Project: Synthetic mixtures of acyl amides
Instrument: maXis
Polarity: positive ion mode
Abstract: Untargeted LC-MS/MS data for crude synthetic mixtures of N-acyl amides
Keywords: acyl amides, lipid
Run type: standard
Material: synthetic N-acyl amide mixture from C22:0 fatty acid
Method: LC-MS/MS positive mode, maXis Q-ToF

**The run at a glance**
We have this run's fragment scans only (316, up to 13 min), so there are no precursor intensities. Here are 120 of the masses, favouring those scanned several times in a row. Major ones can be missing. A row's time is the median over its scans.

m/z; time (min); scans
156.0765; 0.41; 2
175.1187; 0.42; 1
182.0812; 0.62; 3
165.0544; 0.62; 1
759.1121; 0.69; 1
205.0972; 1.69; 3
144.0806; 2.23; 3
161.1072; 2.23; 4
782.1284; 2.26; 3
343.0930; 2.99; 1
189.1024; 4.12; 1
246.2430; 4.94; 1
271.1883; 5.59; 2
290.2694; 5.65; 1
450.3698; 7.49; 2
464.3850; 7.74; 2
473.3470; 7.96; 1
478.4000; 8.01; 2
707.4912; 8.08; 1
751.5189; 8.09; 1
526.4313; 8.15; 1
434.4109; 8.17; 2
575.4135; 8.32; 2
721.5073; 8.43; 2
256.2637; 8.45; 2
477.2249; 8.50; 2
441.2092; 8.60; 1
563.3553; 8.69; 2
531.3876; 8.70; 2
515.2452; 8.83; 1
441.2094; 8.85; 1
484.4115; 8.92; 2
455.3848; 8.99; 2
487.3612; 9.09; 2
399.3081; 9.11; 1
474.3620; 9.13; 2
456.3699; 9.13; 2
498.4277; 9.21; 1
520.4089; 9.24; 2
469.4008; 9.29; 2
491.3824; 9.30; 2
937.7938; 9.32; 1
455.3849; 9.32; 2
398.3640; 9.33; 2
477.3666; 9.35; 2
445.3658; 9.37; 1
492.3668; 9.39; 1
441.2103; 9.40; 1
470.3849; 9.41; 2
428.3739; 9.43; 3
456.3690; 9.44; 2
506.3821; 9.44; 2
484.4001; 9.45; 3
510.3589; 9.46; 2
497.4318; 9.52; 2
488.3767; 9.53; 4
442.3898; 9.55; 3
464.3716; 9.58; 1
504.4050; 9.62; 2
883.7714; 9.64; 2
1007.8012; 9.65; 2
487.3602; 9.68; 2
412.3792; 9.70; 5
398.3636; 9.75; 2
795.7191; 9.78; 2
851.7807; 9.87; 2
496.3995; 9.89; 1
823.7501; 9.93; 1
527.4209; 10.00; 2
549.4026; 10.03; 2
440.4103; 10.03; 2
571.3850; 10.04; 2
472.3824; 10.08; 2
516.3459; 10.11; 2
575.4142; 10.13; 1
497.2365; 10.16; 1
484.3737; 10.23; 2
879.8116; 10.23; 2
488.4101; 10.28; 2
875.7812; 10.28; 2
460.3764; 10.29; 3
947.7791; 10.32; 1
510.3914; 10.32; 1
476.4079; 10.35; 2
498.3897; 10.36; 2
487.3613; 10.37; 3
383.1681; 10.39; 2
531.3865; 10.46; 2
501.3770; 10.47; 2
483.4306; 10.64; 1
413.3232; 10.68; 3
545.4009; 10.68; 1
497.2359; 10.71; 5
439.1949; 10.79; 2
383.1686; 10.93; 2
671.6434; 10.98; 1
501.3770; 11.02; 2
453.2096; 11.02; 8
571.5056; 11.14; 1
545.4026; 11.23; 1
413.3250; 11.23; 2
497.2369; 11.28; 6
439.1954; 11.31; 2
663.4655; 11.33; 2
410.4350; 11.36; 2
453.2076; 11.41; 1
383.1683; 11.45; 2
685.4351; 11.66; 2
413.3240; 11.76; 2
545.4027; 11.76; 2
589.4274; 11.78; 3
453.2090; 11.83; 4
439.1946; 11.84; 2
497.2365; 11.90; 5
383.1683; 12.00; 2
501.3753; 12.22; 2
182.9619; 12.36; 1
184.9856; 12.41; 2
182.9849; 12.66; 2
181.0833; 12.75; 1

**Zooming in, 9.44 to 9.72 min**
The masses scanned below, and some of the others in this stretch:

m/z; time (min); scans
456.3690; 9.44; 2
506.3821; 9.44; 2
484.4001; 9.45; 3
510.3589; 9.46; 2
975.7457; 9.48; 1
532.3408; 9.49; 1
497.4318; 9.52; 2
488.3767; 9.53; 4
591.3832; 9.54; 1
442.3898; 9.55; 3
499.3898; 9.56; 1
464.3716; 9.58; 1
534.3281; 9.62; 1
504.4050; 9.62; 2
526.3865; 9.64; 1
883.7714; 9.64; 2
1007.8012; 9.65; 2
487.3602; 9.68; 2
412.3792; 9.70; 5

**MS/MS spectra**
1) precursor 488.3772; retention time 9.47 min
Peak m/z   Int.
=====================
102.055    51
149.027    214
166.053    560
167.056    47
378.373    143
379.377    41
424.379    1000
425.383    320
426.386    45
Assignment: C27H54NO4S+; most likely C27H53NO4S as [M+H]+. No structure assigned. (p = 0.96). Likely class: Carboxylic acids and derivatives.
Peak assignments: 102.055 C4H8NO2+ | 149.027 C5H9O3S+ | 166.053 C5H12NO3S+ | 378.373 C25H48NO+ | 424.379 C26H50NO3+ loss of CH4OS
Structure candidates for C27H53NO4S [M+H]+, most likely first: CCCCCCCCCCCCCCCCCCCCCC(=O)NC(CCS(C)=O)C(=O)O (in silico) 0.19 | not listed 0.81

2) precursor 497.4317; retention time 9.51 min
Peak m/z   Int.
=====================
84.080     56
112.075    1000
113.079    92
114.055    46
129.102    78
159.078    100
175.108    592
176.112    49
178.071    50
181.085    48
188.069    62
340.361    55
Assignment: Ion formula C29H57N2O4+; adduct and structure open. (p = 0.91).
Peak assignments: 112.075 C6H10NO+ | 114.055 C5H8NO2+ | 129.102 C6H13N2O+ | 175.108 C7H15N2O3+ | 181.085 C10H13O3+
Structure candidates for C29H56N2O4 [M+H]+, most likely first: 6-(dodecanoylamino)-2-(undecanoylamino)hexanoic acid, CCCCCCCCCCCC(=O)NCCCCC(NC(=O)CCCCCCCCCC)C(=O)O 0.40 | not listed 0.60

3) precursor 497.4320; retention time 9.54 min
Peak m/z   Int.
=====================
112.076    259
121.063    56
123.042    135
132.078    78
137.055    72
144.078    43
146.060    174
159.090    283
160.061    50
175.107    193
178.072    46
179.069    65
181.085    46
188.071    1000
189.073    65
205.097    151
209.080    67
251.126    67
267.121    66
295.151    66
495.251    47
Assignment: Tentative composition C29H57N2O4+. A better scan would help confirm this.

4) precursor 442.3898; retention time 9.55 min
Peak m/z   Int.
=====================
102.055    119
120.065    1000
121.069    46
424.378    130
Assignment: Ion formula C26H52NO4+; adduct and structure open. (p = 1.00).
Peak assignments: 102.055 C4H8NO2+ | 120.065 C4H10NO3+ | 424.378 C26H50NO3+ loss of H2O

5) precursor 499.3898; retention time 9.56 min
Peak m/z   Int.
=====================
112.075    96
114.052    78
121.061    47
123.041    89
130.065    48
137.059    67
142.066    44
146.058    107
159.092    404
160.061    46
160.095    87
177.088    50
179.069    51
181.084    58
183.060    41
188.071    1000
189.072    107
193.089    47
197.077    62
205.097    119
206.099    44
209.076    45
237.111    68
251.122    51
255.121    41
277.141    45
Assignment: [M+H]+ of C31H50N2O3; a weak lead is 2-(icosanoylamino)-3-(1H-indol-3-yl)propanoic acid, CCCCCCCCCCCCCCCCCCCC(=O)NC(Cc1c[nH]c2ccccc12)C(=O)O or something close to it. This structure is predicted, not taken from a compound database. (p = 0.65). Likely class: Carboxylic acids and derivatives.
Peak assignments: 112.075 C6H10NO+ | 121.061 C3H9N2O3+ | 130.065 C9H8N+ | 137.059 C8H9O2+ | 142.066 C10H8N+ | 159.092 C10H11N2+ | 179.069 C10H11O3+ | 188.071 C11H10NO2+ | 205.097 C11H13N2O2+

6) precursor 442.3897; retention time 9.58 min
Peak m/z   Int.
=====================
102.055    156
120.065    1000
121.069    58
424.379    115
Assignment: Ion formula C26H52NO4+; adduct and structure open. (p = 1.00).
Peak assignments: 102.055 C4H8NO2+ | 120.065 C4H10NO3+ | 424.379 C26H50NO3+ loss of H2O

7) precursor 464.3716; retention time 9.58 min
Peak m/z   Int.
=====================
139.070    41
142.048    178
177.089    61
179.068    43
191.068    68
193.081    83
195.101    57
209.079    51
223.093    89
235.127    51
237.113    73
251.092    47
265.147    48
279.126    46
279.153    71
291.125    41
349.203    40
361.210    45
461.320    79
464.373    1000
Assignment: Ion formula C26H51NNaO4+; adduct and structure open. This ion alone may not settle the call.

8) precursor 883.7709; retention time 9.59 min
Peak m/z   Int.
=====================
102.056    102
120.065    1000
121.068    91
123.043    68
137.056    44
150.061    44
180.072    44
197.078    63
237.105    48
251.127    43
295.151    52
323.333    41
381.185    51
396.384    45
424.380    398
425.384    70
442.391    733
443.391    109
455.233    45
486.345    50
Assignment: Ion formula C52H103N2O8+; adduct and structure open. (p = 0.93). Likely class: Carboxylic acids and derivatives.
Peak assignments: 120.065 C4H10NO3+ | 137.056 C3H9N2O4+ | 251.127 C14H19O4+ | 396.384 C25H50NO2+ | 424.380 C29H48N2+• | 442.391 C29H50N2O+•

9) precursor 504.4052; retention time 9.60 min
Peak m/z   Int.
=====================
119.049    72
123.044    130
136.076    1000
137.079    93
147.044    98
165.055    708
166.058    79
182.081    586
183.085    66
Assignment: Level 2: C31H53NO4 | [M+H]+ | CCCCCCCCCCCCCCCCCCCCCC(=O)NC(Cc1ccc(O)cc1)C(=O)O The spectrum does not place double bonds or branches.
Peak assignments: 119.049 C8H7O+ | 136.076 C8H10NO+ | 147.044 C9H7O2+ | 165.055 C9H9O3+ | 182.081 C9H12NO3+

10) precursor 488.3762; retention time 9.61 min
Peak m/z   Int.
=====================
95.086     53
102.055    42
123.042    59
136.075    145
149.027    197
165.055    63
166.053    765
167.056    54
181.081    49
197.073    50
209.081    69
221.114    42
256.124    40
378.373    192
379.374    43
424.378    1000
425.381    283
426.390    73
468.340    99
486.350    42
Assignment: C27H54NO4S+; most likely C27H53NO4S as [M+H]+. No structure assigned. (p = 0.94).
Peak assignments: 95.086 C7H11+ | 102.055 C4H8NO2+ | 136.075 C8H10NO+ | 149.027 C5H9O3S+ | 165.055 C9H9O3+ | 166.053 C5H12NO3S+ | 378.373 C25H48NO+ | 424.378 C26H50NO3+ loss of CH4OS
Structure candidates for C27H53NO4S [M+H]+, most likely first: CCCCCCCCCCCCCCCCCCCCCC(=O)NC(CCS(C)=O)C(=O)O (in silico) 0.19 | not listed 0.81

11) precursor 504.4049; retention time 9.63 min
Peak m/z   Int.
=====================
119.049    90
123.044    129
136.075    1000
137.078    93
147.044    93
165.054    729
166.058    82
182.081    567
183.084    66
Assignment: Level 2: C31H53NO4 | [M+H]+ | c1(O)ccc(CC(NC(=O)CCCCCCCCCCCCCCCCCCCCC)C(=O)O)cc1 Chain, branch and double-bond positions are not determined.
Peak assignments: 119.049 C8H7O+ | 136.075 C8H10NO+ | 147.044 C9H7O2+ | 165.054 C9H9O3+ | 182.081 C9H12NO3+

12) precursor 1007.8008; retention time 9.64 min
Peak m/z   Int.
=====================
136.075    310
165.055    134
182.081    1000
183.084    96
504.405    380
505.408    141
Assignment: Elutes with scan 9, and together they fit one molecule, C31H53NO4, as [M+H]+ there and [2M+H]+ here. That would make the ion C62H107N2O8+.
Peak assignments: 136.075 C8H10NO+ | 165.055 C9H9O3+ | 182.081 C9H12NO3+ | 504.405 C31H54NO4+
Structure candidates for C31H53NO4 [2M+H]+, most likely first: 2-(docosanoylamino)-3-(4-hydroxyphenyl)propanoic acid, CCCCCCCCCCCCCCCCCCCCCC(=O)NC(Cc1ccc(O)cc1)C(=O)O (in silico) 0.20 | 2-amino-3-(4-docosanoyloxyphenyl)propanoic acid, CCCCCCCCCCCCCCCCCCCCCC(=O)Oc1ccc(CC(N)C(=O)O)cc1 0.05 | not listed 0.75

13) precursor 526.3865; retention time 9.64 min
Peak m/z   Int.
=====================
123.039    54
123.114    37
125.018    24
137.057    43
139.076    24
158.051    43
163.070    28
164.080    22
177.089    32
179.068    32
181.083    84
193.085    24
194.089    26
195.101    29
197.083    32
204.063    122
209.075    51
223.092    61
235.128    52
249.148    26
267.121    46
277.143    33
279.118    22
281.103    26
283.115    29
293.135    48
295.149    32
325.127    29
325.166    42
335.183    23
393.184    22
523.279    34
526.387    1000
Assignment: Elutes with scan 9, and together they fit one molecule, C31H53NO4, as [M+H]+ there and [M+Na]+ here. That would make the ion C31H53NNaO4+.

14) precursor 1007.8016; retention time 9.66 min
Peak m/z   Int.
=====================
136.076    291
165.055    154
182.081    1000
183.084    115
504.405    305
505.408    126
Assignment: Comes out with scan 9, and together they fit one molecule, C31H53NO4, as [M+H]+ there and [2M+H]+ here. The ion is then C62H107N2O8+.
Peak assignments: 136.076 C8H10NO+ | 165.055 C9H9O3+ | 182.081 C9H12NO3+ | 504.405 C31H54NO4+
Structure candidates for C31H53NO4 [2M+H]+, most likely first: 2-(docosanoylamino)-3-(4-hydroxyphenyl)propanoic acid, CCCCCCCCCCCCCCCCCCCCCC(=O)NC(Cc1ccc(O)cc1)C(=O)O (in silico) 0.20 | 2-amino-3-(4-docosanoyloxyphenyl)propanoic acid, CCCCCCCCCCCCCCCCCCCCCC(=O)Oc1ccc(CC(N)C(=O)O)cc1 0.05 | not listed 0.75

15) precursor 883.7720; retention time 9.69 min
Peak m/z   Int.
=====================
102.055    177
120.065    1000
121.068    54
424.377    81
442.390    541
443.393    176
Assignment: Ion formula C52H103N2O8+; adduct and structure open. (p = 0.93). Likely class: Carboxylic acids and derivatives.
Peak assignments: 102.055 C4H8NO2+ | 120.065 C4H10NO3+ | 424.377 C26H50NO3+ | 442.390 C26H52NO4+

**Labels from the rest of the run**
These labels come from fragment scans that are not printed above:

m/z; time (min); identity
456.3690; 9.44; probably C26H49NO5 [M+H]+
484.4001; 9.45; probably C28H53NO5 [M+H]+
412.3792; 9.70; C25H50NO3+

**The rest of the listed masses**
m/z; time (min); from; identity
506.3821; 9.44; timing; probably [M+Na]+ of the molecule that gives 484.4001 (C28H53NO5)
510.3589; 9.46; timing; probably [M+Na]+ of the molecule that gives 488.3767 (C27H53NO4S)
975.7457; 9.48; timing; probably [2M+H]+ of the molecule that gives 488.3767 (C27H53NO4S)
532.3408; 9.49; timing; probably [M+2Na-H]+ of the molecule that gives 488.3767 (C27H53NO4S)
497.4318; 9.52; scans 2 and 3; C29H57N2O4+
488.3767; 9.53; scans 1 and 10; probably C27H53NO4S [M+H]+
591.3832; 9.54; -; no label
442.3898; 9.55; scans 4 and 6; C26H52NO4+
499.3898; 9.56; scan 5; tentatively 2-(icosanoylamino)-3-(1H-indol-3-yl)propanoic acid or an isomer, C31H50N2O3 [M+H]+
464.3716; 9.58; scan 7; probably C26H51NNaO4+
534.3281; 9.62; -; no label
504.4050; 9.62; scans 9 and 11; putatively CCCCCCCCCCCCCCCCCCCCCC(=O)NC(Cc1ccc(O)cc1)C(=O)O or an isomer, C31H53NO4 [M+H]+
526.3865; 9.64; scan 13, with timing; probably [M+Na]+ of the molecule that gives 504.4050 (C31H53NO4)
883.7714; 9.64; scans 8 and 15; C52H103N2O8+
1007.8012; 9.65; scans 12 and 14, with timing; probably [2M+H]+ of the molecule that gives 504.4050 (C31H53NO4)
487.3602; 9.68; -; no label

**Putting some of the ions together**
- At 9.45 min, 2 masses probably come from one molecule, C28H53NO5: 484.4001 [M+H]+ and 506.3821 [M+Na]+.
- At 9.53 min, 4 masses probably come from one molecule, C27H53NO4S: 488.3767 [M+H]+, 510.3589 [M+Na]+, 532.3408 [M+2Na-H]+ and 975.7457 [2M+H]+.
- At 9.62 min, 3 masses probably come from one molecule, putatively CCCCCCCCCCCCCCCCCCCCCC(=O)NC(Cc1ccc(O)cc1)C(=O)O or an isomer (C31H53NO4): 504.4050 [M+H]+, 526.3865 [M+Na]+ and 1007.8012 [2M+H]+.